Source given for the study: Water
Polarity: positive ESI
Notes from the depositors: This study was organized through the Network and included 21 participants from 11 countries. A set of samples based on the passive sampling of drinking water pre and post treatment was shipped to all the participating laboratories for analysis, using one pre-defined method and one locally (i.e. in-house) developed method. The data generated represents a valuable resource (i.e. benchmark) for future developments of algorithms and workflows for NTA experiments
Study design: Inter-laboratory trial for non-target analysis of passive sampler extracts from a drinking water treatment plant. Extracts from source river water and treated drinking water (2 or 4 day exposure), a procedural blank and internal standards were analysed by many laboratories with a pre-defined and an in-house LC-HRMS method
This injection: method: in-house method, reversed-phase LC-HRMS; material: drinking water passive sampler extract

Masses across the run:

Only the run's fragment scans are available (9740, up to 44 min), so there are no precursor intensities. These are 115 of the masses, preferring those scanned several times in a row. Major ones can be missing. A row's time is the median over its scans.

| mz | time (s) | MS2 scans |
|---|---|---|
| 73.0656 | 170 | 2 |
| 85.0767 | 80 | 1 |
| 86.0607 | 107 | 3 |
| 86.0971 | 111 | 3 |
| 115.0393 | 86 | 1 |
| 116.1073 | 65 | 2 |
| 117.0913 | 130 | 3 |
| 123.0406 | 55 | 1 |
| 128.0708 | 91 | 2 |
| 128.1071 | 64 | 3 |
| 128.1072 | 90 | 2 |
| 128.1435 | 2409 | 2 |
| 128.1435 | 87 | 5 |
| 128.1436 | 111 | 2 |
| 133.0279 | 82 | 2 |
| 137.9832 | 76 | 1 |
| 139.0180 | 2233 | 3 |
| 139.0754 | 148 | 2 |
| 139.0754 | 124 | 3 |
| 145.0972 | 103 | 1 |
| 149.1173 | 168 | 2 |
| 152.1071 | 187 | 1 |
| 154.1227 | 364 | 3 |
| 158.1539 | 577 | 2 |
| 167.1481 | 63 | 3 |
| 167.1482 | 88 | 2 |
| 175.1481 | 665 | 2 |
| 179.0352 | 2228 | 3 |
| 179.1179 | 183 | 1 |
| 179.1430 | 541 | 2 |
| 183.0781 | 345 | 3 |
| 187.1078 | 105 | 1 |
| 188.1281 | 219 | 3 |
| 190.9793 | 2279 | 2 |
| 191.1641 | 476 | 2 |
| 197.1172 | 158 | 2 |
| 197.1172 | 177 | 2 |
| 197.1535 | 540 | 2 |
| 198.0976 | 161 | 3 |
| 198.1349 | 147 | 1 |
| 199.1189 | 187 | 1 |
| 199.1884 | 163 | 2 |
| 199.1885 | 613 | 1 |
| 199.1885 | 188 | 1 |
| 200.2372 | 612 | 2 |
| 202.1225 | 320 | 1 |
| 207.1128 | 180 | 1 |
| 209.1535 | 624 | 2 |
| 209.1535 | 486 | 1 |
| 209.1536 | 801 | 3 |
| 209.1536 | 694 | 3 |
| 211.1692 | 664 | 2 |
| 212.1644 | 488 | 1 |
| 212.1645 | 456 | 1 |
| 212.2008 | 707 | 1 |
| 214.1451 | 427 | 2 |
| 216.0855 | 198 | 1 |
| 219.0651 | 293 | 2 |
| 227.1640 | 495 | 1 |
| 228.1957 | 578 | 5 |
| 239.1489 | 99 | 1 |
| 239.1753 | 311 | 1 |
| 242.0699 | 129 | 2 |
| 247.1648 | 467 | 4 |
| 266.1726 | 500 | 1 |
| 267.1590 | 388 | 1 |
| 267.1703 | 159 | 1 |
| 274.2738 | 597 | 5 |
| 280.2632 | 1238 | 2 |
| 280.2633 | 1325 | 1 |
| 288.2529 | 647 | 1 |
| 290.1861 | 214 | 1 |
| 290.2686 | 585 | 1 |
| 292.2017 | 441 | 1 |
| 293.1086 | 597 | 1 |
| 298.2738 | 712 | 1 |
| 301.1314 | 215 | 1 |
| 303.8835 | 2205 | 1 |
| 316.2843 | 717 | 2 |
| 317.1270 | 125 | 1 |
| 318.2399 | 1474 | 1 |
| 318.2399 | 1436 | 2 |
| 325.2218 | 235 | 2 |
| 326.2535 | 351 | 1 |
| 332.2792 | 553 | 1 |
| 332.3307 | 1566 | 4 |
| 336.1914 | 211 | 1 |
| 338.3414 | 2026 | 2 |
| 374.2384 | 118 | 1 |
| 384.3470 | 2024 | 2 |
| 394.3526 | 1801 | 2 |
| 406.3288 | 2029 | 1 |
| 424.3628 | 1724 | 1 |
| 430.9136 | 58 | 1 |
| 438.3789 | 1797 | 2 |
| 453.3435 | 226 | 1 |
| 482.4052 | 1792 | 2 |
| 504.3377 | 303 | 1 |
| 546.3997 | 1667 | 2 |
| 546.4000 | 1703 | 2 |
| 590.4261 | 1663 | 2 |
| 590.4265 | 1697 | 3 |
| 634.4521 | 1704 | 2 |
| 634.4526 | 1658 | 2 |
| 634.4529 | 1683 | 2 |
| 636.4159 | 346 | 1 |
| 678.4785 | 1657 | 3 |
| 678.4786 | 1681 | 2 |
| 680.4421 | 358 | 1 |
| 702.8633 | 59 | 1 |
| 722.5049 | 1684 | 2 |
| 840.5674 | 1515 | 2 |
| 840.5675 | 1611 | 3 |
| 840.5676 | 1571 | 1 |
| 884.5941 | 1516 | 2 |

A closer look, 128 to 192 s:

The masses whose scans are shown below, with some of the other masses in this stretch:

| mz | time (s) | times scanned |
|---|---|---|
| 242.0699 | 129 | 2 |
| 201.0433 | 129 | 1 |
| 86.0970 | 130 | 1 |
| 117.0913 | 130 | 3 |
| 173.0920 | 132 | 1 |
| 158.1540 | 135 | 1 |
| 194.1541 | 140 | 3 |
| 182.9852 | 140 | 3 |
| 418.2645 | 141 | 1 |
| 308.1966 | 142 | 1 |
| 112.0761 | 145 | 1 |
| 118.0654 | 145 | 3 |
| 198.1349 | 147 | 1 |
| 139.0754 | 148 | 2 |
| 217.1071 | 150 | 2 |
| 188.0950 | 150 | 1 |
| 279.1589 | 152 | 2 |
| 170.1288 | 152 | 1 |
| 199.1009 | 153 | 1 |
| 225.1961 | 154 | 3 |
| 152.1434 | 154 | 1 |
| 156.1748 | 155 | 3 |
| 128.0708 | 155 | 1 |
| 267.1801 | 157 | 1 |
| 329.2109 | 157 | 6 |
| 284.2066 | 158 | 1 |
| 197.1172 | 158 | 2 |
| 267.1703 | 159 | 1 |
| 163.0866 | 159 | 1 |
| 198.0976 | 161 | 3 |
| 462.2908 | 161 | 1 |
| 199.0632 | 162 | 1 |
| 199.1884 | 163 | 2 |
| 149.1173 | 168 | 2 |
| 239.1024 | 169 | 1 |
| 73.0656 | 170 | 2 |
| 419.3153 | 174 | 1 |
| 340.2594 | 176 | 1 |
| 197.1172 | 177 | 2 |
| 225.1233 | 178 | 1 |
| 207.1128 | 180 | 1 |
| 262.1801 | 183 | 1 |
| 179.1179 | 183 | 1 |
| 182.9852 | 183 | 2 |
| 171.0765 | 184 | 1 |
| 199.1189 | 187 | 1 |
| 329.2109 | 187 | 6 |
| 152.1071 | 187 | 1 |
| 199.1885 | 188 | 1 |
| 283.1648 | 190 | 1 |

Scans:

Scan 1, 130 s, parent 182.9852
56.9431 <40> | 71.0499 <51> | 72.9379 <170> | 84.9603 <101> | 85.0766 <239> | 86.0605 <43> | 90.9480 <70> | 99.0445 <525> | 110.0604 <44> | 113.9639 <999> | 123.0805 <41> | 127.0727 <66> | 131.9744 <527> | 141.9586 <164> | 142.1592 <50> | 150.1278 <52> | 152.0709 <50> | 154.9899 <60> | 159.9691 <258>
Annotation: Reads as inorganic or metal-containing ion.

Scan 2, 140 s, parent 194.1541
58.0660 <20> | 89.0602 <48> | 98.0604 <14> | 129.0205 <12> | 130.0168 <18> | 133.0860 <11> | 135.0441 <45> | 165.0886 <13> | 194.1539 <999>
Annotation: Ion formula probably C12H20NO+. This spectrum alone may not be enough to confirm it.

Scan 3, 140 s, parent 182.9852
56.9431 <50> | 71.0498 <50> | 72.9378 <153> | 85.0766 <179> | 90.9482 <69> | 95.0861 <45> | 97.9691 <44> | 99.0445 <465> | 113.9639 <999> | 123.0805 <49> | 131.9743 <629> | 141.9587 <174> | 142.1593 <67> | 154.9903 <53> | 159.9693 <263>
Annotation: Reads as inorganic or metal-containing ion.

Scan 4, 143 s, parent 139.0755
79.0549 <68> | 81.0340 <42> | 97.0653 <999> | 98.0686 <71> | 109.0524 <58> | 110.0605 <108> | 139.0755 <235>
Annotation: Likely formula C8H10O2 ([M+H]+, ion C8H11O2+).
Annotated peaks:
  139.0755: precursor
  97.0653: C6H9O+ (loss of C2H2O)
  81.0340: C5H5O+ (loss of C3H6O)
  79.0549: C6H7+ (loss of C2H4O2)

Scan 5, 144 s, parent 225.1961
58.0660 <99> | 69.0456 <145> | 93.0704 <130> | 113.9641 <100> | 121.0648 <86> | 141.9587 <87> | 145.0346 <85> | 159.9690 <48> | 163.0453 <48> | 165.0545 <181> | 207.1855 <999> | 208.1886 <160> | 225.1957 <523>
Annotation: Likely formula C13H24N2O ([M+H]+, ion C13H25N2O+). A better scan would help confirm this.
Annotated peaks:
  225.1957: precursor
  207.1855: C13H23N2+ (loss of H2O)
  121.0648: C8H9O+
  93.0704: C7H9+
  69.0456: C3H5N2+
  58.0660: C3H8N+
Chance of each structure for C13H24N2O [M+H]+:
  1-(1H-imidazol-2-yl)decan-1-ol, CCCCCCCCCC(O)c1ncc[nH]1 0.30
  something else 0.70

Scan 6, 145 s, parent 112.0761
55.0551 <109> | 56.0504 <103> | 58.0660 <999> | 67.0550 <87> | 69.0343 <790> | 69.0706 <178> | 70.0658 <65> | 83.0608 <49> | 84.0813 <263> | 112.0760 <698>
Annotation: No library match. No formula scored well. Losses from the precursor: CO to 84.0813, HNCO to 69.0706.

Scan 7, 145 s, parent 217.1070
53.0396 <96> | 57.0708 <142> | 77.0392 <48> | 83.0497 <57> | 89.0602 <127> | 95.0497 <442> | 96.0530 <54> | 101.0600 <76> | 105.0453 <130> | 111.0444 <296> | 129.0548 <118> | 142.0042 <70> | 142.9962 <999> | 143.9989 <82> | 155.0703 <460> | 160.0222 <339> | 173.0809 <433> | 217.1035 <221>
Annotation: Ion formula probably C10H17O5+.
Annotated peaks:
  173.0809: C8H13O4+ (loss of C2H4O)
  155.0703: C8H11O3+ (loss of C2H6O2)
  129.0548: C6H9O3+ (loss of C4H8O2)
  111.0444: C6H7O2+
  101.0600: C5H9O2+
  95.0497: C6H7O+
  89.0602: C4H9O2+
  83.0497: C5H7O+
  77.0392: C6H5+
  57.0708: C4H9+
  53.0396: C4H5+

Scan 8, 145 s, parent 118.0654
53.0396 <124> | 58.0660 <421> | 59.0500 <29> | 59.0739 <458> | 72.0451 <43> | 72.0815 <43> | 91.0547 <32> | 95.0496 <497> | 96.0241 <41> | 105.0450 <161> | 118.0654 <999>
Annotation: Ion formula probably C8H8N+. This spectrum alone may not be enough to confirm it.

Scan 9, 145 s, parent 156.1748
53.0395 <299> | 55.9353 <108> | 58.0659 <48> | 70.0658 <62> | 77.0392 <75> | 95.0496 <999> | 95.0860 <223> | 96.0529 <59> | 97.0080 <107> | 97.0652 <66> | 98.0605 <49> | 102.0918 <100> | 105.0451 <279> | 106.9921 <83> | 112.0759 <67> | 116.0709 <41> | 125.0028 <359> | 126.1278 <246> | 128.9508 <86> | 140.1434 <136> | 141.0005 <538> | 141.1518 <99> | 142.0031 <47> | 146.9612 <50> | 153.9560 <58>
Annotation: Ion formula probably C10H22N+. Some main peaks are unassigned, so the spectrum may be mixed.

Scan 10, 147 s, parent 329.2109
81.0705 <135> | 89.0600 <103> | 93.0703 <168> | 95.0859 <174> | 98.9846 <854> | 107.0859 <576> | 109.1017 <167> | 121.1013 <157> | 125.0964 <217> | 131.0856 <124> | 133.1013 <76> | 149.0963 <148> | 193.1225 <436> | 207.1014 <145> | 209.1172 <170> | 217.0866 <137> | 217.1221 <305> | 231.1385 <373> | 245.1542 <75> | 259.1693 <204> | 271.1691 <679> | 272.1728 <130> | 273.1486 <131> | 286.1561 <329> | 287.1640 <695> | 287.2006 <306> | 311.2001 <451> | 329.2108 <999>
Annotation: Likely formula C21H28O3 ([M+H]+, ion C21H29O3+). Likely class: Benzopyrans.
Annotated peaks:
  329.2108: precursor
  311.2001: C21H27O2+ (loss of H2O)
  287.2006: C19H27O2+ (loss of C2H2O)
  287.1640: C18H23O3+ (loss of C3H6)
  286.1561: C18H22O3+•
  273.1486: C17H21O3+ (loss of C4H8)
  271.1691: C18H23O2+ (loss of C3H6O)
  259.1693: C17H23O2+ (loss of C4H6O)
  245.1542: C16H21O2+ (loss of C5H8O)
  231.1385: C15H19O2+ (loss of C6H10O)
  217.1221: C14H17O2+
  217.0866: C13H13O3+
  209.1172: C12H17O3+
  207.1014: C12H15O3+
  193.1225: C12H17O2+
  149.0963: C10H13O+
  133.1013: C10H13+
  131.0856: C10H11+
  125.0964: C8H13O+
  121.1013: C9H13+
  109.1017: C8H13+
  107.0859: C8H11+
  95.0859: C7H11+
  93.0703: C7H9+
  81.0705: C6H9+
Chance of each structure for C21H28O3 [M+H]+:
  CCCCCc1cc(O)c2c(c1)OC(C)(C)C1=C2C(=O)C(C)CC1 0.08
  CCCCCc1cc(O)c2c(c1)OC(C)(C)C1=C2CC(C)CC1=O 0.08
  something else 0.84

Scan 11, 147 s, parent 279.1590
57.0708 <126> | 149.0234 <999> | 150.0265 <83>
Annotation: Likely formula C16H22O4 ([M+H]+, ion C16H23O4+). Likely class: Benzene and substituted derivatives.
Annotated peaks:
  149.0234: C8H5O3+
  57.0708: C4H9+

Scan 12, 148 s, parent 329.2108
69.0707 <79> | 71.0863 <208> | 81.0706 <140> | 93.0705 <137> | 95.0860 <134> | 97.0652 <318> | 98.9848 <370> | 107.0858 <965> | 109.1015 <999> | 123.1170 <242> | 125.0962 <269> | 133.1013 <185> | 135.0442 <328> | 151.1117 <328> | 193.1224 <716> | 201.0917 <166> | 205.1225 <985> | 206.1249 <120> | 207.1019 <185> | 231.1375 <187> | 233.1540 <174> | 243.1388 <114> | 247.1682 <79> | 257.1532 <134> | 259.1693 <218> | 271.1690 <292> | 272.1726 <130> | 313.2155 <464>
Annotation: Likely formula C21H28O3 ([M+H]+, ion C21H29O3+).
Annotated peaks:
  271.1690: C18H23O2+ (loss of C3H6O)
  259.1693: C17H23O2+ (loss of C4H6O)
  257.1532: C17H21O2+ (loss of C4H8O)
  243.1388: C16H19O2+ (loss of C5H10O)
  233.1540: C15H21O2+ (loss of C6H8O)
  231.1375: C15H19O2+ (loss of C6H10O)
  207.1019: C12H15O3+
  205.1225: C13H17O2+
  201.0917: C13H13O2+
  193.1224: C12H17O2+
  151.1117: C10H15O+
  135.0442: C8H7O2+
  133.1013: C10H13+
  125.0962: C8H13O+
  123.1170: C9H15+
  109.1015: C8H13+
  107.0858: C8H11+
  97.0652: C6H9O+
  95.0860: C7H11+
  93.0705: C7H9+
  81.0706: C6H9+
  71.0863: C5H11+
  69.0707: C5H9+

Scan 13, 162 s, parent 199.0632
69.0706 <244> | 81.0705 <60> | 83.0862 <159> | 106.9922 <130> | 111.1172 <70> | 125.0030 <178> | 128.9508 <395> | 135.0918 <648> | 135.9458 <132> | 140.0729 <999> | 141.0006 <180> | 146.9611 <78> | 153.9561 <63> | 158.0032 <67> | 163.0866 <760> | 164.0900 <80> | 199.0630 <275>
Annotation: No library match. No formula scored well. Losses from the precursor: HCl to 163.0866. By mass alone: 135.0918 C8H11N2+.

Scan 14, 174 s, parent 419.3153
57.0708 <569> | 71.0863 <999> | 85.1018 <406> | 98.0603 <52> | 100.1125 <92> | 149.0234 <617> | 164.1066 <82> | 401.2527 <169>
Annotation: Ion formula probably C26H43O4+. This spectrum alone may not be enough to confirm it.
Annotated peaks:
  149.0234: C8H5O3+
  85.1018: C6H13+
  71.0863: C5H11+
  57.0708: C4H9+

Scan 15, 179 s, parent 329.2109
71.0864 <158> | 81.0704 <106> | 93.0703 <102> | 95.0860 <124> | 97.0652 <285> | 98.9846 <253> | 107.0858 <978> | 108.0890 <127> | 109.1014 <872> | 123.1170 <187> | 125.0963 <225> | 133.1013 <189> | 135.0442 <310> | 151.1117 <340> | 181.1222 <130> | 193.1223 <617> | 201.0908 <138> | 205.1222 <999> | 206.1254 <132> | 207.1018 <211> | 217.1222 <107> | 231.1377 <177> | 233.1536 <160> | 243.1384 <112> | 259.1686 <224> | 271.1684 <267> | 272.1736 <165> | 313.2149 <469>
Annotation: Likely formula C21H28O3 ([M+H]+, ion C21H29O3+).
Annotated peaks:
  271.1684: C18H23O2+ (loss of C3H6O)
  259.1686: C17H23O2+ (loss of C4H6O)
  243.1384: C16H19O2+ (loss of C5H10O)
  233.1536: C15H21O2+ (loss of C6H8O)
  231.1377: C15H19O2+ (loss of C6H10O)
  217.1222: C14H17O2+
  207.1018: C12H15O3+
  205.1222: C13H17O2+
  201.0908: C13H13O2+
  193.1223: C12H17O2+
  181.1222: C11H17O2+
  151.1117: C10H15O+
  135.0442: C8H7O2+
  133.1013: C10H13+
  125.0963: C8H13O+
  123.1170: C9H15+
  109.1014: C8H13+
  107.0858: C8H11+
  97.0652: C6H9O+
  95.0860: C7H11+
  93.0703: C7H9+
  81.0704: C6H9+
  71.0864: C5H11+

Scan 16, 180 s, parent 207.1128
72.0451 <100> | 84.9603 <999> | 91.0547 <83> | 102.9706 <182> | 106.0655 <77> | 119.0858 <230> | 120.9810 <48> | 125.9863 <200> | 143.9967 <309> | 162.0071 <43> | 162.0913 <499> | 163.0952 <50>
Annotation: Composition C11H15N2O2+; not identified further. Some main peaks are unassigned, so the spectrum may be mixed.

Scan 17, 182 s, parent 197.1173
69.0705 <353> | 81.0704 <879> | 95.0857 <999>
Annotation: Likely formula C11H16O3 ([M+H]+, ion C11H17O3+).
Annotated peaks:
  95.0857: C7H11+
  81.0704: C6H9+
  69.0705: C5H9+

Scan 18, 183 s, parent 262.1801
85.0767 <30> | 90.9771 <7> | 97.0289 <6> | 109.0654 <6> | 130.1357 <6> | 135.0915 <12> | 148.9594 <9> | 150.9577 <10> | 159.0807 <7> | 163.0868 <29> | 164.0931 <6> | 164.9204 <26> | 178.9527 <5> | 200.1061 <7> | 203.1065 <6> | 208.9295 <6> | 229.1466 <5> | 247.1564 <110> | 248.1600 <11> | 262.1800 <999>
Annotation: Ion formula probably C16H24NO2+.
Annotated peaks:
  262.1800: precursor
  247.1564: C15H21NO2+•
  203.1065: C13H15O2+ (loss of C3H9N)
  200.1061: C13H14NO+
  159.0807: C11H11O+
  109.0654: C7H9O+
  97.0289: C5H5O2+

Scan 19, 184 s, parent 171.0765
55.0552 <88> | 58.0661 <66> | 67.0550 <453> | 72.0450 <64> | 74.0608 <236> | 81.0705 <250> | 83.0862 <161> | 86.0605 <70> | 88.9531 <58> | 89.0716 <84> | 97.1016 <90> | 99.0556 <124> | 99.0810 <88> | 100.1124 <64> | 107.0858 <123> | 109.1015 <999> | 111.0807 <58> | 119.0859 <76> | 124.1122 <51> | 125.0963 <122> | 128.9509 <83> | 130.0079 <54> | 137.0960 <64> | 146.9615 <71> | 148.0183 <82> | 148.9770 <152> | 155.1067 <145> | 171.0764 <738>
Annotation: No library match. No formula scored well. By mass alone: 119.0859 C9H11+, 107.0858 C8H11+, 99.0556 C4H7N2O+, 86.0605 C4H8NO+.

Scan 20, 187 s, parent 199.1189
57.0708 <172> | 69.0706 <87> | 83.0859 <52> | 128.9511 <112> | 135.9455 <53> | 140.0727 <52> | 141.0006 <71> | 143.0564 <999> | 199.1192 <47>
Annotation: Ion formula probably C8H15N4O2+. This spectrum alone may not be enough to confirm it.
Annotated peaks:
  199.1192: precursor
  143.0564: C4H7N4O2+ (loss of C4H8)
  83.0859: C6H11+
  69.0706: C5H9+
  57.0708: C4H9+

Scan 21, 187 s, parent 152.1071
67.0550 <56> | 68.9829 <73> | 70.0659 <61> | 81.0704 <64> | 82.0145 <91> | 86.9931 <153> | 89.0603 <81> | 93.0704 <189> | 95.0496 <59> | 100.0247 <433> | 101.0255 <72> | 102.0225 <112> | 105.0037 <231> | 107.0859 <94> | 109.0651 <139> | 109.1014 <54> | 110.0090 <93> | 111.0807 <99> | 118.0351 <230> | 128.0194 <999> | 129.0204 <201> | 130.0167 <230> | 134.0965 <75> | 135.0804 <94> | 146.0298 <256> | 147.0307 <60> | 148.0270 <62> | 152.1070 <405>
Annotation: Ion formula probably C9H14NO+. Another ion of the same compound would help confirm this. Some main peaks are unassigned, so the spectrum may be mixed.

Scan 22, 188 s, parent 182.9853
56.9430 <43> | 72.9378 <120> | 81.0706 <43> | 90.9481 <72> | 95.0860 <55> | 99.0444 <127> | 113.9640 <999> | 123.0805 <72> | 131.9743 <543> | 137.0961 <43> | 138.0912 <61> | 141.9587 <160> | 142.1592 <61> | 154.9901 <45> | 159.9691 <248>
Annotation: Reads as inorganic or metal-containing ion.

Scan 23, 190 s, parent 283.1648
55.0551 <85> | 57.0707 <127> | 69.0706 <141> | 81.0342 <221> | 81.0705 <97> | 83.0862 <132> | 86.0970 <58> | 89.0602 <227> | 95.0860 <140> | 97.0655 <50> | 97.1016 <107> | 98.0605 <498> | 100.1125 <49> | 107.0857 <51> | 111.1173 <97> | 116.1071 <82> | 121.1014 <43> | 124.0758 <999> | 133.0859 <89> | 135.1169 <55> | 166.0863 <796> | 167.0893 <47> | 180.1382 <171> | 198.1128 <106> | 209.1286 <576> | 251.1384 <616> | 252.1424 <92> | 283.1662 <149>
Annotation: Ion formula probably C14H23N2O4+. This spectrum alone may not be enough to confirm it.
Annotated peaks:
  283.1662: precursor
  251.1384: C13H19N2O3+ (loss of CH4O)
  209.1286: C11H17N2O2+ (loss of C3H6O2)
  198.1128: C10H16NO3+ (loss of C4H7NO)
  180.1382: C11H18NO+
  166.0863: C9H12NO2+
  135.1169: C10H15+
  124.0758: C7H10NO+
  121.1014: C9H13+
  116.1071: C6H14NO+
  111.1173: C8H15+
  107.0857: C8H11+
  100.1125: C6H14N+
  98.0605: C5H8NO+
  97.1016: C7H13+
  97.0655: C6H9O+
  95.0860: C7H11+
  86.0970: C5H12N+
  83.0862: C6H11+
  81.0705: C6H9+
  81.0342: C5H5O+
  69.0706: C5H9+
  57.0707: C4H9+
  55.0551: C4H7+

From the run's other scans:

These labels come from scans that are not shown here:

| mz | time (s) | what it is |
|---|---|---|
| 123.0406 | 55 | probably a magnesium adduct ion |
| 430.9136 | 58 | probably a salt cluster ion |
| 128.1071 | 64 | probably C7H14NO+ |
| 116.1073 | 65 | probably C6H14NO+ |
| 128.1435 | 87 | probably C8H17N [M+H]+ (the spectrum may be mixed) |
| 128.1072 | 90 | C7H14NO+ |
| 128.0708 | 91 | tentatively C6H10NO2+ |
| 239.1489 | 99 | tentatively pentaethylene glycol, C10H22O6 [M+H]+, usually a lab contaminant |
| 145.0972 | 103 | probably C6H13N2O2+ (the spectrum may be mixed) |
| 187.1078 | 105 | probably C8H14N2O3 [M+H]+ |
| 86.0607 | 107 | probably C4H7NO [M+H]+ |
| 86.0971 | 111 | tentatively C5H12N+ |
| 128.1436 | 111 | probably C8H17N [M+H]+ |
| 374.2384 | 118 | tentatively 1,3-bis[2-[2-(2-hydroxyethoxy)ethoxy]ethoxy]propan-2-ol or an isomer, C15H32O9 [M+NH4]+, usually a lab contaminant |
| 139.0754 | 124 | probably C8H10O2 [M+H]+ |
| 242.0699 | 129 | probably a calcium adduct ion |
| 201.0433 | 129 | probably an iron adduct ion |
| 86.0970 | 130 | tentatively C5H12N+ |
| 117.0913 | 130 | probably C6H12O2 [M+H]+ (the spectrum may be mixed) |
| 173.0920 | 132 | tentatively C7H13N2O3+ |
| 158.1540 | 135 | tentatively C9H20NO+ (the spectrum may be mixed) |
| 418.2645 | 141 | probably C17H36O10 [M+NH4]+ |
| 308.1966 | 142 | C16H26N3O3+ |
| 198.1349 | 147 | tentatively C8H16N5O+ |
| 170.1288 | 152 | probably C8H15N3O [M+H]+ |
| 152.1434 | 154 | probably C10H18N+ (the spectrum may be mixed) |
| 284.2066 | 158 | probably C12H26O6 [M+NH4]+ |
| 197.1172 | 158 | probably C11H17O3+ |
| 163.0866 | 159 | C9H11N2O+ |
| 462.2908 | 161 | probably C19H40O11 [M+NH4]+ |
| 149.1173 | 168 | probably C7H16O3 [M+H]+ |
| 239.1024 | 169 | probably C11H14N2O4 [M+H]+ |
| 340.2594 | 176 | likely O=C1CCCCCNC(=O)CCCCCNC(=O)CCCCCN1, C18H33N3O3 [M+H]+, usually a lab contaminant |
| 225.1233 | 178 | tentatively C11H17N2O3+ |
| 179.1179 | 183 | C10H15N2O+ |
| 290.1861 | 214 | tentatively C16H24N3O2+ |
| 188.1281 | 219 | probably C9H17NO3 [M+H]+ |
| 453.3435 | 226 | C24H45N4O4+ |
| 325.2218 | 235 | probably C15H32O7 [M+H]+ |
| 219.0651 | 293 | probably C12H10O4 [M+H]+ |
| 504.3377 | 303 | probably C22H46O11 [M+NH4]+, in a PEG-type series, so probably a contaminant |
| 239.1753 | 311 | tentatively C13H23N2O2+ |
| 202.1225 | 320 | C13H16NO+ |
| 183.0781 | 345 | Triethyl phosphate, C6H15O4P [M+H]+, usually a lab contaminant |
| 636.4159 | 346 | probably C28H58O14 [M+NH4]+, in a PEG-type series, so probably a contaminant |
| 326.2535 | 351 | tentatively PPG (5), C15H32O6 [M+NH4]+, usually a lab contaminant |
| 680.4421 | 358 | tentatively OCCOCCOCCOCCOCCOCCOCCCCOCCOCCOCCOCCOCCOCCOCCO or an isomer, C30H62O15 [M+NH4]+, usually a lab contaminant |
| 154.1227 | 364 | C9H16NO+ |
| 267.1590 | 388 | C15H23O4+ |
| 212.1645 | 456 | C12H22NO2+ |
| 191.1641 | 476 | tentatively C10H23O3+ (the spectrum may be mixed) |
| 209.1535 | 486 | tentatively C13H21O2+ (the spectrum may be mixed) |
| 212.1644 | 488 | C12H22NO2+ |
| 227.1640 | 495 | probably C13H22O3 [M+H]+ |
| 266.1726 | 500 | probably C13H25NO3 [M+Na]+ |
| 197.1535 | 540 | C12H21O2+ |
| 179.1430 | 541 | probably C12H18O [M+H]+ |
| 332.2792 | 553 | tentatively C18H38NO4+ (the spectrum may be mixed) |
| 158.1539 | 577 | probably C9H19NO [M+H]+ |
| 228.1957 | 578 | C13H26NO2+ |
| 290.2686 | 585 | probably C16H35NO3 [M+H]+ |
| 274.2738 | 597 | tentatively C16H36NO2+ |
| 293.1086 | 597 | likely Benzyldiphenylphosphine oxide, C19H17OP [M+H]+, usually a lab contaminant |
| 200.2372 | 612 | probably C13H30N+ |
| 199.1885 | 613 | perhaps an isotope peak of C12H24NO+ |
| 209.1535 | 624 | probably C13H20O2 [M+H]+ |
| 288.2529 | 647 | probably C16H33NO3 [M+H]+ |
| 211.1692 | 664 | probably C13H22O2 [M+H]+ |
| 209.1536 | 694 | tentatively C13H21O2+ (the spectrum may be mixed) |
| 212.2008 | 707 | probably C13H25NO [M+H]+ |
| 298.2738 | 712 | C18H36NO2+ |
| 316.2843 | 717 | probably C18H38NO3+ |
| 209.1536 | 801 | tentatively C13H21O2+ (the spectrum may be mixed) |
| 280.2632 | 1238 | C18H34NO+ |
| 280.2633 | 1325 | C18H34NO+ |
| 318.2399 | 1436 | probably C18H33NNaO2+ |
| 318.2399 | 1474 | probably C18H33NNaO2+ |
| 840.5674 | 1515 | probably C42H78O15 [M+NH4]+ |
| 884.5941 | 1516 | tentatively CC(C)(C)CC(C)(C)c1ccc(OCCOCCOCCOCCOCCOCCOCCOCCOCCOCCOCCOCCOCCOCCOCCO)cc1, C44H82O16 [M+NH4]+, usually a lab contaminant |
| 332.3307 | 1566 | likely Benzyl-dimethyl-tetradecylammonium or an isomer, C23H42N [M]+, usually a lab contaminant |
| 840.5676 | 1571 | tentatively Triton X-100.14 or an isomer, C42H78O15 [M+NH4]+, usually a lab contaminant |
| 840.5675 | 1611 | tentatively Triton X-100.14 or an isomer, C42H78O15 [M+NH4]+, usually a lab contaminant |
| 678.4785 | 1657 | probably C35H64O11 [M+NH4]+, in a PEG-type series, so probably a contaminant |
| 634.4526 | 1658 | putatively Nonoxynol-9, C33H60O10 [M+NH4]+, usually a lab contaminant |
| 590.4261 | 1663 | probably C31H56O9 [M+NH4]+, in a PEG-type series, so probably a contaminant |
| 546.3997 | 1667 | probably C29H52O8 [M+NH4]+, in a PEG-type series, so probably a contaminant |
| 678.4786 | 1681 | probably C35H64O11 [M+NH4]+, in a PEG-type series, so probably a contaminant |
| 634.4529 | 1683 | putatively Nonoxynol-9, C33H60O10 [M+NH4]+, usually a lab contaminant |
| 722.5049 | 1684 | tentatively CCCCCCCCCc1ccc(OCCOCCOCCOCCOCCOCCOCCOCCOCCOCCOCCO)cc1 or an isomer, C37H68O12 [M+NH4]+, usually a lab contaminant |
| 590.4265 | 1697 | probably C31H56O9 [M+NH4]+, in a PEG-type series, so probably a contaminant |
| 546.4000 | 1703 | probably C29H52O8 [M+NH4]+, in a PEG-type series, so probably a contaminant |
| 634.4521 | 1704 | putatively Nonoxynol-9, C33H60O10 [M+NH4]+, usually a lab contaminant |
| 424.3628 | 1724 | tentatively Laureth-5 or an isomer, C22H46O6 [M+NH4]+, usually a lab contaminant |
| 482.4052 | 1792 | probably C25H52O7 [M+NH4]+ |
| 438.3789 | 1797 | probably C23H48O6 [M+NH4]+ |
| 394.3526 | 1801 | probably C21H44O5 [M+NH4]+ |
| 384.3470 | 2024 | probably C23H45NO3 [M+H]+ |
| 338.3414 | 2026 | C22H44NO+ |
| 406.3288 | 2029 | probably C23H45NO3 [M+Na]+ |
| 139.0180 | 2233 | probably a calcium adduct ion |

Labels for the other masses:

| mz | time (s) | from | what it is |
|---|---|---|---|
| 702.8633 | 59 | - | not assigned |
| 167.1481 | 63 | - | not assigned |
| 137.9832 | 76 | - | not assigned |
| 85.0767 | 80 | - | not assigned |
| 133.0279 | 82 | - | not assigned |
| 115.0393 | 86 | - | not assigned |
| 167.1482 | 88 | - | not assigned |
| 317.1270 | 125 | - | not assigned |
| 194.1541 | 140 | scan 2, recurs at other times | tentatively C12H20NO+ (perhaps background, or a peak's tail) |
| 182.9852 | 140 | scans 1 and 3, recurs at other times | probably an inorganic or metal-containing ion (perhaps background, or a peak's tail) |
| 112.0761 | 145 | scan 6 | not assigned |
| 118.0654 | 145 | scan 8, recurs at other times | tentatively C8H8N+ (perhaps background, or a peak's tail) |
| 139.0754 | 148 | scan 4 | probably C8H10O2 [M+H]+ |
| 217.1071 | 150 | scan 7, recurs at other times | tentatively C10H17O5+ (perhaps background, or a peak's tail) |
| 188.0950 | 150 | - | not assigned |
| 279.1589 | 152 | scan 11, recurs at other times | probably C16H22O4 [M+H]+ (perhaps background, or a peak's tail) |
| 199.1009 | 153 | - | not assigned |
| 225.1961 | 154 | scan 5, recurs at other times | probably C13H24N2O [M+H]+ (perhaps background, or a peak's tail) |
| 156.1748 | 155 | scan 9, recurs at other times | tentatively C10H22N+ (the spectrum may be mixed) (perhaps background, or a peak's tail) |
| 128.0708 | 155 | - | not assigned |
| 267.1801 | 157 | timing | probably [M+H]+ of the molecule that gives 284.2066 (C12H26O6) |
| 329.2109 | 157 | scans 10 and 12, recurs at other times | probably C21H28O3 [M+H]+ (perhaps background, or a peak's tail) |
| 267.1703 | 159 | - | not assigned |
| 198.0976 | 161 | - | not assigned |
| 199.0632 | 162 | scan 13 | not assigned |
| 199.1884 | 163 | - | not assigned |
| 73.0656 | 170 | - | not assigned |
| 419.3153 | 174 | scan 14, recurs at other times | tentatively C26H43O4+ (perhaps background, or a peak's tail) |
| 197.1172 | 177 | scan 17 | probably C11H16O3 [M+H]+ |
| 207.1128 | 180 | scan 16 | probably C11H15N2O2+ (the spectrum may be mixed) |
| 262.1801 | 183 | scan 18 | tentatively C16H24NO2+ |
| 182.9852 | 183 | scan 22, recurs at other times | probably an inorganic or metal-containing ion (perhaps background, or a peak's tail) |
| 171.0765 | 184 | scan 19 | not assigned |
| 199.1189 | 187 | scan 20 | tentatively C8H15N4O2+ |
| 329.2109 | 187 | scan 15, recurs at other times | probably C21H28O3 [M+H]+ (perhaps background, or a peak's tail) |
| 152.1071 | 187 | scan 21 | tentatively C9H14NO+ (the spectrum may be mixed) |
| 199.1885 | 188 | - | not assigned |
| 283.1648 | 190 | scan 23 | tentatively C14H23N2O4+ |
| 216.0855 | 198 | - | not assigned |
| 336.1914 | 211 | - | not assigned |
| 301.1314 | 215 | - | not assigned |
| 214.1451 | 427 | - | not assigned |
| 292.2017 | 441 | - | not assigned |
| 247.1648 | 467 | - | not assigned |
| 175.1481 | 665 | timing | probably [M+H-2H2O]+ of the molecule that gives 211.1692 (C13H22O2) |
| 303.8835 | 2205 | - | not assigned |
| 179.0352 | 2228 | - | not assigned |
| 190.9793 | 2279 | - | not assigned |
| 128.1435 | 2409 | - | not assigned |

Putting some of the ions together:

- At 158 s, 2 masses probably come from one molecule, C12H26O6: 284.2066 [M+NH4]+ and 267.1801 [M+H]+.
- At 664 s, 2 masses probably come from one molecule, C13H22O2: 211.1692 [M+H]+ and 175.1481 [M+H-2H2O]+.